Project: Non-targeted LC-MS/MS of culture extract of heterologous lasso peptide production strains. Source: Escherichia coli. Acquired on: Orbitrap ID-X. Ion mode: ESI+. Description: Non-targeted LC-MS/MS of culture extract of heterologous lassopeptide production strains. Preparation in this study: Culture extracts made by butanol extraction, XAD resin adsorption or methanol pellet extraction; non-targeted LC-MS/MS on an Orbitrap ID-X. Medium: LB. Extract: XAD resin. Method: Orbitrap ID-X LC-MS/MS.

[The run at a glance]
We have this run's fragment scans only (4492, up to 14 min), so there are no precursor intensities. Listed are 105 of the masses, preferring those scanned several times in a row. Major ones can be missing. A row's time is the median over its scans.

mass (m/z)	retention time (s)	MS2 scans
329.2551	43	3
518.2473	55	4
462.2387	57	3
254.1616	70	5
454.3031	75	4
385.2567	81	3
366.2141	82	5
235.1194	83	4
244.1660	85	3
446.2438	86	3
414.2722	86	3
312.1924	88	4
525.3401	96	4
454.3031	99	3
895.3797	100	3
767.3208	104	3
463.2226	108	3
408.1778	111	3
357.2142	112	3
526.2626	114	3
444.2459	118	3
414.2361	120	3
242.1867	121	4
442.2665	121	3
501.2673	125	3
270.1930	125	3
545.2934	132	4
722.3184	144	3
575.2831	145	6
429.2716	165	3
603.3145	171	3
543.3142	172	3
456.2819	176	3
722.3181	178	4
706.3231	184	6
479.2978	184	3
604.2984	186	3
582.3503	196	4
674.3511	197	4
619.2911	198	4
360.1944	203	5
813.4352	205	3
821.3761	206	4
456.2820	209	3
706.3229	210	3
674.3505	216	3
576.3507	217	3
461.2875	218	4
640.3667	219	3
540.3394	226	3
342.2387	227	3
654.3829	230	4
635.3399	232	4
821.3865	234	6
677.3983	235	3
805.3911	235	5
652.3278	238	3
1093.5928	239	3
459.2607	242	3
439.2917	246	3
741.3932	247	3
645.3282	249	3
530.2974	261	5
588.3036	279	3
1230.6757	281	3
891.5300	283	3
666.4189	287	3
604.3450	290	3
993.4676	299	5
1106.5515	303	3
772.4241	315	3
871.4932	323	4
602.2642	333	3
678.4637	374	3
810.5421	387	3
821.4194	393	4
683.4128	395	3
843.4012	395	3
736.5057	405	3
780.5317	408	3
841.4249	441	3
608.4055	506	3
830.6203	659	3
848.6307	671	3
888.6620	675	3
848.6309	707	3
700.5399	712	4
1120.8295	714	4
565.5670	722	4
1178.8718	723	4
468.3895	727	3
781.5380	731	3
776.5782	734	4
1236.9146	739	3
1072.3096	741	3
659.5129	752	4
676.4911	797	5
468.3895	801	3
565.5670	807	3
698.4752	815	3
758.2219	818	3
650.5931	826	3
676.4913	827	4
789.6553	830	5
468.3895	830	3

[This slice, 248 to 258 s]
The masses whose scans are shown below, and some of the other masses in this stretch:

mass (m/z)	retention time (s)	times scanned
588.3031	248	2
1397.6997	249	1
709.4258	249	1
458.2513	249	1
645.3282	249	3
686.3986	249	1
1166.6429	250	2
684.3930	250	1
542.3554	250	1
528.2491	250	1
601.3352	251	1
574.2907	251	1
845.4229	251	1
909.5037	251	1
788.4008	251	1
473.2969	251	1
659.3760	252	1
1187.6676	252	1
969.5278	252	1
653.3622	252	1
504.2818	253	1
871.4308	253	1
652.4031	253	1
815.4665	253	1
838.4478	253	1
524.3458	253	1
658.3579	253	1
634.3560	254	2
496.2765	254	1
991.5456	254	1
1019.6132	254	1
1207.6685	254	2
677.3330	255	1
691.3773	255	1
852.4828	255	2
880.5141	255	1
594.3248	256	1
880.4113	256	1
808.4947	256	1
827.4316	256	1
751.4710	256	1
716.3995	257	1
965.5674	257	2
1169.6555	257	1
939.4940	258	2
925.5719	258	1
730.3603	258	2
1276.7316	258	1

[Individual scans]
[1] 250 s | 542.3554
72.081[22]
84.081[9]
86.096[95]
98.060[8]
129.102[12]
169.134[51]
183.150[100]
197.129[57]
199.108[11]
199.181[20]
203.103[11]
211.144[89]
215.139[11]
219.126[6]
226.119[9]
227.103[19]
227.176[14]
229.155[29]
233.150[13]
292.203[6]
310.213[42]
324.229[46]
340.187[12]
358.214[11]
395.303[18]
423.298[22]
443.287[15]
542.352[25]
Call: C26H48N5O7+; most likely C26H47N5O7 as [M+H]+. No structure assigned. Confidence 0.99.
Annotated peaks:
- 542.352 precursor
- 443.287 C21H39N4O6+ loss of C5H9NO
- 423.298 C22H39N4O4+ loss of C4H9NO3
- 340.187 C16H26N3O5+
- 324.229 C17H30N3O3+
- 310.213 C16H28N3O3+
- 292.203 C16H26N3O2+
- 233.150 C10H21N2O4+
- 229.155 C11H21N2O3+
- 227.176 C12H23N2O2+
- 227.103 C10H15N2O4+
- 226.119 C10H16N3O3+
- 215.139 C10H19N2O3+
- 211.144 C11H19N2O2+
- 203.103 C8H15N2O4+
- 199.181 C11H23N2O+
- 199.108 C9H15N2O3+
- 197.129 C10H17N2O2+
- 183.150 C10H19N2O+
- 169.134 C9H17N2O+
- 129.102 C6H13N2O+
- 98.060 C5H8NO+
- 86.096 C5H12N+
- 84.081 C5H10N+
- 72.081 C4H10N+
Ranked candidates for C26H47N5O7 [M+H]+:
- CCC(C)C(NC(=O)C(NC(=O)C1CCCN1C(=O)C(N)C(C)C)C(C)CC)C(=O)NC(C(=O)O)C(C)O (in silico) (0.05)
- CCC(C)C(NC(=O)C(CC(C)C)NC(=O)C1CCCN1C(=O)C(N)C(C)C)C(=O)NC(C(=O)O)C(C)O (in silico) (0.04)
- CC(C)CC(NC(=O)C(CC(C)C)NC(=O)C1CCCN1C(=O)C(N)C(C)C)C(=O)NC(C(=O)O)C(C)O (in silico) (0.03)
- not listed (0.88)

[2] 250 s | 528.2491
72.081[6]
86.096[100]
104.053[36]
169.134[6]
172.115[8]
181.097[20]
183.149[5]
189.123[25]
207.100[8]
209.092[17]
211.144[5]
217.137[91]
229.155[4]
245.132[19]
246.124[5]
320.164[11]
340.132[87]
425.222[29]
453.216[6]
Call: Candidate ion formulas, none certain: C23H38N5O7S+, score 0.16. Fragments with one fitting formula: 169.134 C9H17N2O+, 86.096 C5H12N+, 72.081 C4H10N+. Often a marker: 86.096 (leucine or isoleucine immonium); isomers are possible.

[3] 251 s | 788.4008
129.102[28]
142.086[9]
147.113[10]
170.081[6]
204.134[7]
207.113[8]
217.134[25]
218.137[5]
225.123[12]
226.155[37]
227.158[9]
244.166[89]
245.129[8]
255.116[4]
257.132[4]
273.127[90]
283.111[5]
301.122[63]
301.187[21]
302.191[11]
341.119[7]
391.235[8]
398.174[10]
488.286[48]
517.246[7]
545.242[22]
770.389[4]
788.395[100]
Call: Fragments with one fitting formula: 170.081 C8H12NO3+, 147.113 C6H15N2O2+, 142.086 C7H12NO2+, 129.102 C6H13N2O+.

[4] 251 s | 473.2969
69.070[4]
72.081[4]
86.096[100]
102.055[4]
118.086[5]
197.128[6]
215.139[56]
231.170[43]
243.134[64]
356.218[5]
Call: C22H41N4O7+; most likely C22H40N4O7 as [M+H]+. No structure assigned. Confidence 0.98.
Annotated peaks:
- 356.218 C17H30N3O5+ loss of C5H11NO2
- 243.134 C11H19N2O4+
- 231.170 C11H23N2O3+
- 215.139 C10H19N2O3+
- 197.128 C10H17N2O2+
- 118.086 C5H12NO2+
- 102.055 C4H8NO2+
- 86.096 C5H12N+
- 72.081 C4H10N+

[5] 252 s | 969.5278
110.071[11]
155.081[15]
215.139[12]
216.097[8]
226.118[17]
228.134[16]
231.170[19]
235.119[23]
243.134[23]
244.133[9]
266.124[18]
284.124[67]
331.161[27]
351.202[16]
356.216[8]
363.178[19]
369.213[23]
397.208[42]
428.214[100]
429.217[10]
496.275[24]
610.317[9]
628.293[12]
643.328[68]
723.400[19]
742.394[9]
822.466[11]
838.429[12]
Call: Tentatively CCC(C)C(NC(=O)C(CCC(=O)O)NC(=O)CNC(=O)C1CCCN1C(=O)C(NC(=O)C(CC(N)=O)NC(=O)C(N)CC(C)C)C(C)C)C(=O)NC(C(=O)NC(CCC(=O)O)C(=O)O)C(C)C or a related isomer (C43H72N10O15, [M+H]+). Confidence 0.52.
Annotated peaks:
- 838.429 C37H60N9O13+ loss of C6H13NO2
- 742.394 C28H56N9O14+
- 266.124 C10H20NO7+
- 244.133 C15H18NO2+
- 243.134 C11H19N2O4+
- 235.119 C11H15N4O2+
- 231.170 C11H23N2O3+
- 228.134 C10H18N3O3+
- 226.118 C10H16N3O3+
- 216.097 C8H14N3O4+
- 215.139 C10H19N2O3+
- 155.081 C7H11N2O2+
- 110.071 C5H8N3+

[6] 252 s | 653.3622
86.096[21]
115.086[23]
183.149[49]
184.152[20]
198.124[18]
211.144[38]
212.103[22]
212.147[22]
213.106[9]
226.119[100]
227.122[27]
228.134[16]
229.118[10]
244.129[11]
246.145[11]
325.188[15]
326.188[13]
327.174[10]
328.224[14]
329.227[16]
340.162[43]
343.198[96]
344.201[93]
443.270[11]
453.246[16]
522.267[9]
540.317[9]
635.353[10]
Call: C29H49N8O9+; most likely C29H48N8O9 as [M+H]+. No structure assigned. Confidence 0.92.
Annotated peaks:
- 635.353 C29H47N8O8+ loss of H2O
- 522.267 C23H36N7O7+ loss of C6H13NO2
- 453.246 C20H33N6O6+
- 344.201 C24H26NO+
- 340.162 C14H22N5O5+
- 326.188 C21H26O3+•
- 246.145 C10H20N3O4+
- 244.129 C10H18N3O4+
- 229.118 C10H17N2O4+
- 228.134 C10H18N3O3+
- 226.119 C10H16N3O3+
- 212.103 C9H14N3O3+
- 211.144 C11H19N2O2+
- 198.124 C9H16N3O2+
- 183.149 C10H19N2O+
- 115.086 C5H11N2O+
- 86.096 C5H12N+

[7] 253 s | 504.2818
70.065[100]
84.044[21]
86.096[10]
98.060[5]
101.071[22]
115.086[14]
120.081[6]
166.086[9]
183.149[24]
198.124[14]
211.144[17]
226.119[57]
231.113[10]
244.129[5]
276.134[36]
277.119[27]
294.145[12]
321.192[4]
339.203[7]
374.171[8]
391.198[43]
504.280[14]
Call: C25H38N5O6+; most likely C25H37N5O6 as [M+H]+. No structure assigned. Confidence 0.99.
Annotated peaks:
- 504.280 precursor
- 391.198 C19H27N4O5+ loss of C6H11NO
- 374.171 C19H24N3O5+ loss of C6H14N2O
- 339.203 C16H27N4O4+ loss of C9H11NO2
- 294.145 C14H20N3O4+
- 277.119 C14H17N2O4+
- 276.134 C14H18N3O3+
- 244.129 C10H18N3O4+
- 231.113 C13H15N2O2+
- 226.119 C10H16N3O3+
- 211.144 C11H19N2O2+
- 198.124 C9H16N3O2+
- 183.149 C10H19N2O+
- 166.086 C9H12NO2+
- 120.081 C8H10N+
- 115.086 C5H11N2O+
- 101.071 C4H9N2O+
- 98.060 C5H8NO+
- 86.096 C5H12N+
- 84.044 C4H6NO+
- 70.065 C4H8N+

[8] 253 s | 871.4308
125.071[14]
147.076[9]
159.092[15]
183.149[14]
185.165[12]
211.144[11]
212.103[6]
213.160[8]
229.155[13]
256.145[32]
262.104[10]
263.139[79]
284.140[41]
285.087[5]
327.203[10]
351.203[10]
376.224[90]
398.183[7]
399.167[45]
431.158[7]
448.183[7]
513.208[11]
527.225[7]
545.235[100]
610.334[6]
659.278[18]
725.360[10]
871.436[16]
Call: C40H59N10O12+; most likely C40H58N10O12 as [M+H]+. No structure assigned. Confidence 0.93. Class: Polypeptides.
Annotated peaks:
- 871.436 precursor
- 284.140 C16H18N3O2+
- 263.139 C14H19N2O3+
- 256.145 C15H18N3O+
- 229.155 C11H21N2O3+
- 213.160 C11H21N2O2+
- 212.103 C9H14N3O3+
- 211.144 C11H19N2O2+
- 185.165 C10H21N2O+
- 183.149 C10H19N2O+
- 159.092 C10H11N2+
- 147.076 C5H11N2O3+
- 125.071 C6H9N2O+

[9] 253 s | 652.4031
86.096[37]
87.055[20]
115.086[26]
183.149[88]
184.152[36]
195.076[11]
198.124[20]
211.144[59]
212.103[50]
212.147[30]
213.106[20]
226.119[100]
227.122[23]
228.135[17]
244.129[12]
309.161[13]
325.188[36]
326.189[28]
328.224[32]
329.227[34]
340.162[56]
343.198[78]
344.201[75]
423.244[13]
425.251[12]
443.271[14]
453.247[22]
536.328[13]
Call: C31H54N7O8+; most likely C31H53N7O8 as [M+H]+. No structure assigned. Confidence 0.85.
Annotated peaks:
- 425.251 C19H33N6O5+
- 423.244 C17H35N4O8+
- 344.201 C24H26NO+
- 343.198 C15H27N4O5+
- 340.162 C14H22N5O5+
- 329.227 C25H29+
- 326.189 C21H26O3+•
- 325.188 C15H25N4O4+
- 309.161 C19H21N2O2+
- 244.129 C10H18N3O4+
- 228.135 C10H18N3O3+
- 226.119 C10H16N3O3+
- 212.103 C9H14N3O3+
- 211.144 C11H19N2O2+
- 198.124 C9H16N3O2+
- 195.076 C9H11N2O3+
- 183.149 C10H19N2O+
- 115.086 C5H11N2O+
- 87.055 C3H7N2O+
- 86.096 C5H12N+

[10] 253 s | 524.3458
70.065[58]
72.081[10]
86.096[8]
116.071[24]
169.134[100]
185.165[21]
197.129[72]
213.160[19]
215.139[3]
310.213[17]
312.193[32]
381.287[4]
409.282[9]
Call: C26H46N5O6+; most likely C26H45N5O6 as [M+H]+. No structure assigned. Confidence 1.00.
Annotated peaks:
- 409.282 C21H37N4O4+ loss of C5H9NO2
- 381.287 C20H37N4O3+ loss of C6H9NO3
- 312.193 C15H26N3O4+
- 310.213 C16H28N3O3+
- 213.160 C11H21N2O2+
- 197.129 C10H17N2O2+
- 185.165 C10H21N2O+
- 169.134 C9H17N2O+
- 116.071 C5H10NO2+
- 86.096 C5H12N+
- 72.081 C4H10N+
- 70.065 C4H8N+
Ranked candidates for C26H45N5O6 [M+H]+:
- CC(C)CC(NC(=O)C(N)C(C)C)C(=O)N1CCCC1C(=O)NC(C(=O)N1CCCC1C(=O)O)C(C)C (0.57)
- CCC(C)C(NC(=O)C(N)C(C)C)C(=O)N1CCCC1C(=O)NC(C(=O)N1CCCC1C(=O)O)C(C)C (in silico) (0.03)
- not listed (0.40)

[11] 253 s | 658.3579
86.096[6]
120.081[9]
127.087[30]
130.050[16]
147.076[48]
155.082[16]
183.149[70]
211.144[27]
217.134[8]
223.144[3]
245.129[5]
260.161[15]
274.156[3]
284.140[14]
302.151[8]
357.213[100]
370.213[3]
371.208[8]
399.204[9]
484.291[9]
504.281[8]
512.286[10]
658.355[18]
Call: C32H48N7O8+; most likely C32H47N7O8 as [M+H]+. No structure assigned. Confidence 0.99. Class: Polypeptides.
Annotated peaks:
- 658.355 precursor
- 512.286 C27H38N5O5+ loss of C5H10N2O3
- 504.281 C25H38N5O6+ loss of C7H10N2O2
- 399.204 C21H27N4O4+
- 371.208 C20H27N4O3+
- 357.213 C16H29N4O5+
- 302.151 C16H20N3O3+
- 284.140 C16H18N3O2+
- 245.129 C14H17N2O2+
- 217.134 C13H17N2O+
- 211.144 C11H19N2O2+
- 183.149 C10H19N2O+
- 155.082 C7H11N2O2+
- 147.076 C5H11N2O3+
- 130.050 C5H8NO3+
- 127.087 C6H11N2O+
- 120.081 C8H10N+
- 86.096 C5H12N+

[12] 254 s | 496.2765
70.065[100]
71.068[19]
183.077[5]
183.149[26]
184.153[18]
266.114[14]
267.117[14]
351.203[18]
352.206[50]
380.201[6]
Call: C23H38N5O7+; most likely C23H37N5O7 as [M+H]+. No structure assigned. Confidence 0.94.
Annotated peaks:
- 351.203 C17H27N4O4+ loss of C6H11NO3
- 266.114 C12H16N3O4+
- 183.149 C10H19N2O+
- 183.077 C8H11N2O3+
- 70.065 C4H8N+

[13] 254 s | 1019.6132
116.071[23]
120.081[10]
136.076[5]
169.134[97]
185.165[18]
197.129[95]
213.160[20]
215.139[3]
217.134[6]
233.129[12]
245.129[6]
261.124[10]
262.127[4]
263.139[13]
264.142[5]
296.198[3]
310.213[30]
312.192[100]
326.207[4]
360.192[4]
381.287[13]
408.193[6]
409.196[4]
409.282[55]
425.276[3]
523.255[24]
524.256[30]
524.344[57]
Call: Fragments with one fitting formula: 169.134 C9H17N2O+, 136.076 C8H10NO+, 120.081 C8H10N+, 116.071 C5H10NO2+.

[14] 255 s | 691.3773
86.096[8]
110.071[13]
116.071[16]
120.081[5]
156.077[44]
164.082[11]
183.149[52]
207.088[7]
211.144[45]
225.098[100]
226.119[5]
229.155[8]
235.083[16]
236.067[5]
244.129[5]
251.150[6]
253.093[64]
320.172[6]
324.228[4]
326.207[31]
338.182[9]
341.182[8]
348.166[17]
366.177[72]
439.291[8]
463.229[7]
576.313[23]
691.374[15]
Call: C32H51N8O9+; most likely C32H50N8O9 as [M+H]+. No structure assigned. Confidence 0.91. Class: Polypeptides.
Annotated peaks:
- 691.374 precursor
- 576.313 C27H42N7O7+ loss of C5H9NO2
- 463.229 C21H31N6O6+
- 324.228 C17H30N3O3+
- 253.093 C10H13N4O4+
- 251.150 C12H19N4O2+
- 244.129 C10H18N3O4+
- 236.067 C10H10N3O4+
- 235.083 C10H11N4O3+
- 229.155 C11H21N2O3+
- 226.119 C10H16N3O3+
- 225.098 C9H13N4O3+
- 211.144 C11H19N2O2+
- 207.088 C9H11N4O2+
- 183.149 C10H19N2O+
- 164.082 C8H10N3O+
- 156.077 C6H10N3O2+
- 120.081 C8H10N+
- 116.071 C5H10NO2+
- 110.071 C5H8N3+
- 86.096 C5H12N+

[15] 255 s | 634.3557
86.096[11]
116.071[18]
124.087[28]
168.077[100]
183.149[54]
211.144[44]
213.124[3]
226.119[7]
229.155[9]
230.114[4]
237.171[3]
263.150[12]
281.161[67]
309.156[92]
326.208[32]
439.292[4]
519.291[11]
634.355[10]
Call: C30H48N7O8+; most likely C30H47N7O8 as [M+H]+. No structure assigned. Confidence 0.97.
Annotated peaks:
- 634.355 precursor
- 519.291 C25H39N6O6+ loss of C5H9NO2
- 309.156 C14H21N4O4+
- 281.161 C13H21N4O3+
- 263.150 C13H19N4O2+
- 229.155 C11H21N2O3+
- 226.119 C10H16N3O3+
- 211.144 C11H19N2O2+
- 183.149 C10H19N2O+
- 168.077 C7H10N3O2+
- 124.087 C6H10N3+
- 116.071 C5H10NO2+
- 86.096 C5H12N+

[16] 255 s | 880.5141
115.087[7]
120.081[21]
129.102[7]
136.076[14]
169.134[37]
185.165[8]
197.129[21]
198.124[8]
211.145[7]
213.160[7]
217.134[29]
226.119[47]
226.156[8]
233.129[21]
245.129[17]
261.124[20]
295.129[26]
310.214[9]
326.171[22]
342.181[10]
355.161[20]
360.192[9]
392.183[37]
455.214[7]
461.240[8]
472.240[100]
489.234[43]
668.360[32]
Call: Fragments with one fitting formula: 169.134 C9H17N2O+, 136.076 C8H10NO+, 129.102 C6H13N2O+, 120.081 C8H10N+, 115.087 C5H11N2O+. Often a marker: 120.081 (phenylalanine immonium); isomers are possible.

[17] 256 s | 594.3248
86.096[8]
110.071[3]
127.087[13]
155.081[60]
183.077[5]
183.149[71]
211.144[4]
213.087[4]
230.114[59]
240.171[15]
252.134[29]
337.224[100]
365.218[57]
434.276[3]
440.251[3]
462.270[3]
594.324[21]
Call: Tentatively CCC(C)C(NC(=O)C1CCCN1C(=O)CNC(=O)C1CCCN1)C(=O)N1CCCC1C(=O)NC(CC(N)=O)C(=O)O or a related isomer (C27H43N7O8, [M+H]+). Confidence 0.52.
Annotated peaks:
- 594.324 precursor
- 337.224 C17H29N4O3+
- 252.134 C12H18N3O3+
- 240.171 C12H22N3O2+
- 230.114 C9H16N3O4+
- 183.149 C10H19N2O+
- 183.077 C8H11N2O3+
- 155.081 C7H11N2O2+
- 127.087 C6H11N2O+
- 86.096 C5H12N+
Ranked candidates for C27H43N7O8 [M+H]+:
- CCC(C)C(NC(=O)C1CCCN1C(=O)CNC(=O)C1CCCN1)C(=O)N1CCCC1C(=O)NC(CC(N)=O)C(=O)O (0.40)
- CC(C)CC(NC(=O)C1CCCN1C(=O)CNC(=O)C1CCCN1)C(=O)N1CCCC1C(=O)NC(CC(N)=O)C(=O)O (in silico) (0.04)
- not listed (0.56)

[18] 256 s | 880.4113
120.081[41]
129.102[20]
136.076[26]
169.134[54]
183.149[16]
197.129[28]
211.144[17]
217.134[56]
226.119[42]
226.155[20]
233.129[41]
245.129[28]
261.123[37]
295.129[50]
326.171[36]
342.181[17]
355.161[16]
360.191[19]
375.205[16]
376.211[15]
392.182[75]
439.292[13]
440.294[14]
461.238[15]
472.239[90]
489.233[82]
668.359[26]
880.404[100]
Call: Fragments with one fitting formula: 169.134 C9H17N2O+, 136.076 C8H10NO+, 129.102 C6H13N2O+, 120.081 C8H10N+. Often a marker: 136.076 (tyrosine immonium), 120.081 (phenylalanine immonium); isomers are possible.

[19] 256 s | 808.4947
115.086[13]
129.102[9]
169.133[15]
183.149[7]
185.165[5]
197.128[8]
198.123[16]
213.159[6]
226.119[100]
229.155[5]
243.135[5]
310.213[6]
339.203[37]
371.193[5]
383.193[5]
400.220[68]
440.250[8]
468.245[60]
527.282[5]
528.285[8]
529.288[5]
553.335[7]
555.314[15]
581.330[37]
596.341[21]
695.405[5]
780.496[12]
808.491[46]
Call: C38H66N9O10+; most likely C38H65N9O10 as [M+H]+. No structure assigned. Confidence 0.95.
Annotated peaks:
- 808.491 precursor
- 780.496 C37H66N9O9+ loss of CO
- 527.282 C23H39N6O8+
- 468.245 C21H34N5O7+
- 310.213 C16H28N3O3+
- 243.135 C12H15N6+
- 229.155 C11H21N2O3+
- 226.119 C10H16N3O3+
- 213.159 C11H21N2O2+
- 198.123 C9H16N3O2+
- 197.128 C10H17N2O2+
- 185.165 C10H21N2O+
- 183.149 C10H19N2O+
- 169.133 C9H17N2O+
- 129.102 C6H13N2O+
- 115.086 C5H11N2O+

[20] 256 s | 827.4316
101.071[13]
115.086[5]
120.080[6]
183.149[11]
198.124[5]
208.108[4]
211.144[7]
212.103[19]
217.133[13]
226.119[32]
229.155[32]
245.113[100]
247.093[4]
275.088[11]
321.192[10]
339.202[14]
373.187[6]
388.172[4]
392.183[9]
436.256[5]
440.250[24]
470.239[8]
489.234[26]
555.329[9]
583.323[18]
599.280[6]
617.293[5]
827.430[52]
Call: Fragments with one fitting formula: 120.080 C8H10N+, 101.071 C4H9N2O+.

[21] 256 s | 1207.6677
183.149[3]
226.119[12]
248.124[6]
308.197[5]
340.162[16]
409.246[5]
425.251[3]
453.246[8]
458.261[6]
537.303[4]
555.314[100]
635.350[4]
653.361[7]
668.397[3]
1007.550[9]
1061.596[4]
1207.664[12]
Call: Best ion formula, uncertain: C54H91N14O17+. Some main peaks are unassigned, so the spectrum may be mixed.

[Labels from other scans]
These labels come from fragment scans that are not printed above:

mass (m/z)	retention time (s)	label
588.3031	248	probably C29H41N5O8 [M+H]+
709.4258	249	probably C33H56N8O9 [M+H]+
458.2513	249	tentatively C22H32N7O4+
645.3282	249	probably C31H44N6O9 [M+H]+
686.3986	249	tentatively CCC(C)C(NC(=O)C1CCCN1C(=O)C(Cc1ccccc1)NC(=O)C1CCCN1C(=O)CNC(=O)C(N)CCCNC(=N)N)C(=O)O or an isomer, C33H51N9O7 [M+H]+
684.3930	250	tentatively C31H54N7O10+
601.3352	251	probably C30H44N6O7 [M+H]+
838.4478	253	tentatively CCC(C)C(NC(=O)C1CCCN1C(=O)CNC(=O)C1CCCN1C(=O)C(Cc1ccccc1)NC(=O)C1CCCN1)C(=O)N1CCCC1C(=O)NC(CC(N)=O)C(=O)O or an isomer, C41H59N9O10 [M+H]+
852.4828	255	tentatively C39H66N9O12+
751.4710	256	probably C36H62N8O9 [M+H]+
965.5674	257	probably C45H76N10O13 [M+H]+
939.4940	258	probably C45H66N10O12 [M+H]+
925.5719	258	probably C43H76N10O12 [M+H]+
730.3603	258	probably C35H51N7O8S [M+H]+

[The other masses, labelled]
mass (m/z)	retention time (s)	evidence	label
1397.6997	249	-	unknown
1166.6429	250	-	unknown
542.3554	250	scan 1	probably C26H47N5O7 [M+H]+
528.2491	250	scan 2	unknown
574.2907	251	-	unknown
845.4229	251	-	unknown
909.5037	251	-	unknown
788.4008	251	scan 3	unknown
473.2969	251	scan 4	probably C22H40N4O7 [M+H]+
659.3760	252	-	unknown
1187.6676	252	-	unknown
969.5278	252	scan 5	tentatively CCC(C)C(NC(=O)C(CCC(=O)O)NC(=O)CNC(=O)C1CCCN1C(=O)C(NC(=O)C(CC(N)=O)NC(=O)C(N)CC(C)C)C(C)C)C(=O)NC(C(=O)NC(CCC(=O)O)C(=O)O)C(C)C or an isomer, C43H72N10O15 [M+H]+
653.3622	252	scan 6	probably C29H48N8O9 [M+H]+
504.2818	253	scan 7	probably C25H37N5O6 [M+H]+
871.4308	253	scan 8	probably C40H58N10O12 [M+H]+
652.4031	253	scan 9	probably C31H53N7O8 [M+H]+
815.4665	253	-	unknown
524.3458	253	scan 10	probably C26H45N5O6 [M+H]+
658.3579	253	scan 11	probably C32H47N7O8 [M+H]+
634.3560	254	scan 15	probably C30H47N7O8 [M+H]+
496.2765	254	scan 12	probably C23H37N5O7 [M+H]+
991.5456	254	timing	probably [2M+H]+ of the molecule that gives 496.2765 (C23H37N5O7)
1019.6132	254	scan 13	unknown
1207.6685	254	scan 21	tentatively C54H91N14O17+ (the spectrum may be mixed)
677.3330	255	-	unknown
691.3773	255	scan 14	probably C32H50N8O9 [M+H]+
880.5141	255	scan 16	unknown
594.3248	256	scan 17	tentatively CCC(C)C(NC(=O)C1CCCN1C(=O)CNC(=O)C1CCCN1)C(=O)N1CCCC1C(=O)NC(CC(N)=O)C(=O)O or an isomer, C27H43N7O8 [M+H]+
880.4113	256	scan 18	unknown
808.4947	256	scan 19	probably C38H65N9O10 [M+H]+
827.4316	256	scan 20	unknown
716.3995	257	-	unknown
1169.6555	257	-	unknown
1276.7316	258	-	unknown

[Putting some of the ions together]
- At 254 s, 2 masses probably come from one molecule, C23H37N5O7: 496.2765 [M+H]+ and 991.5456 [2M+H]+.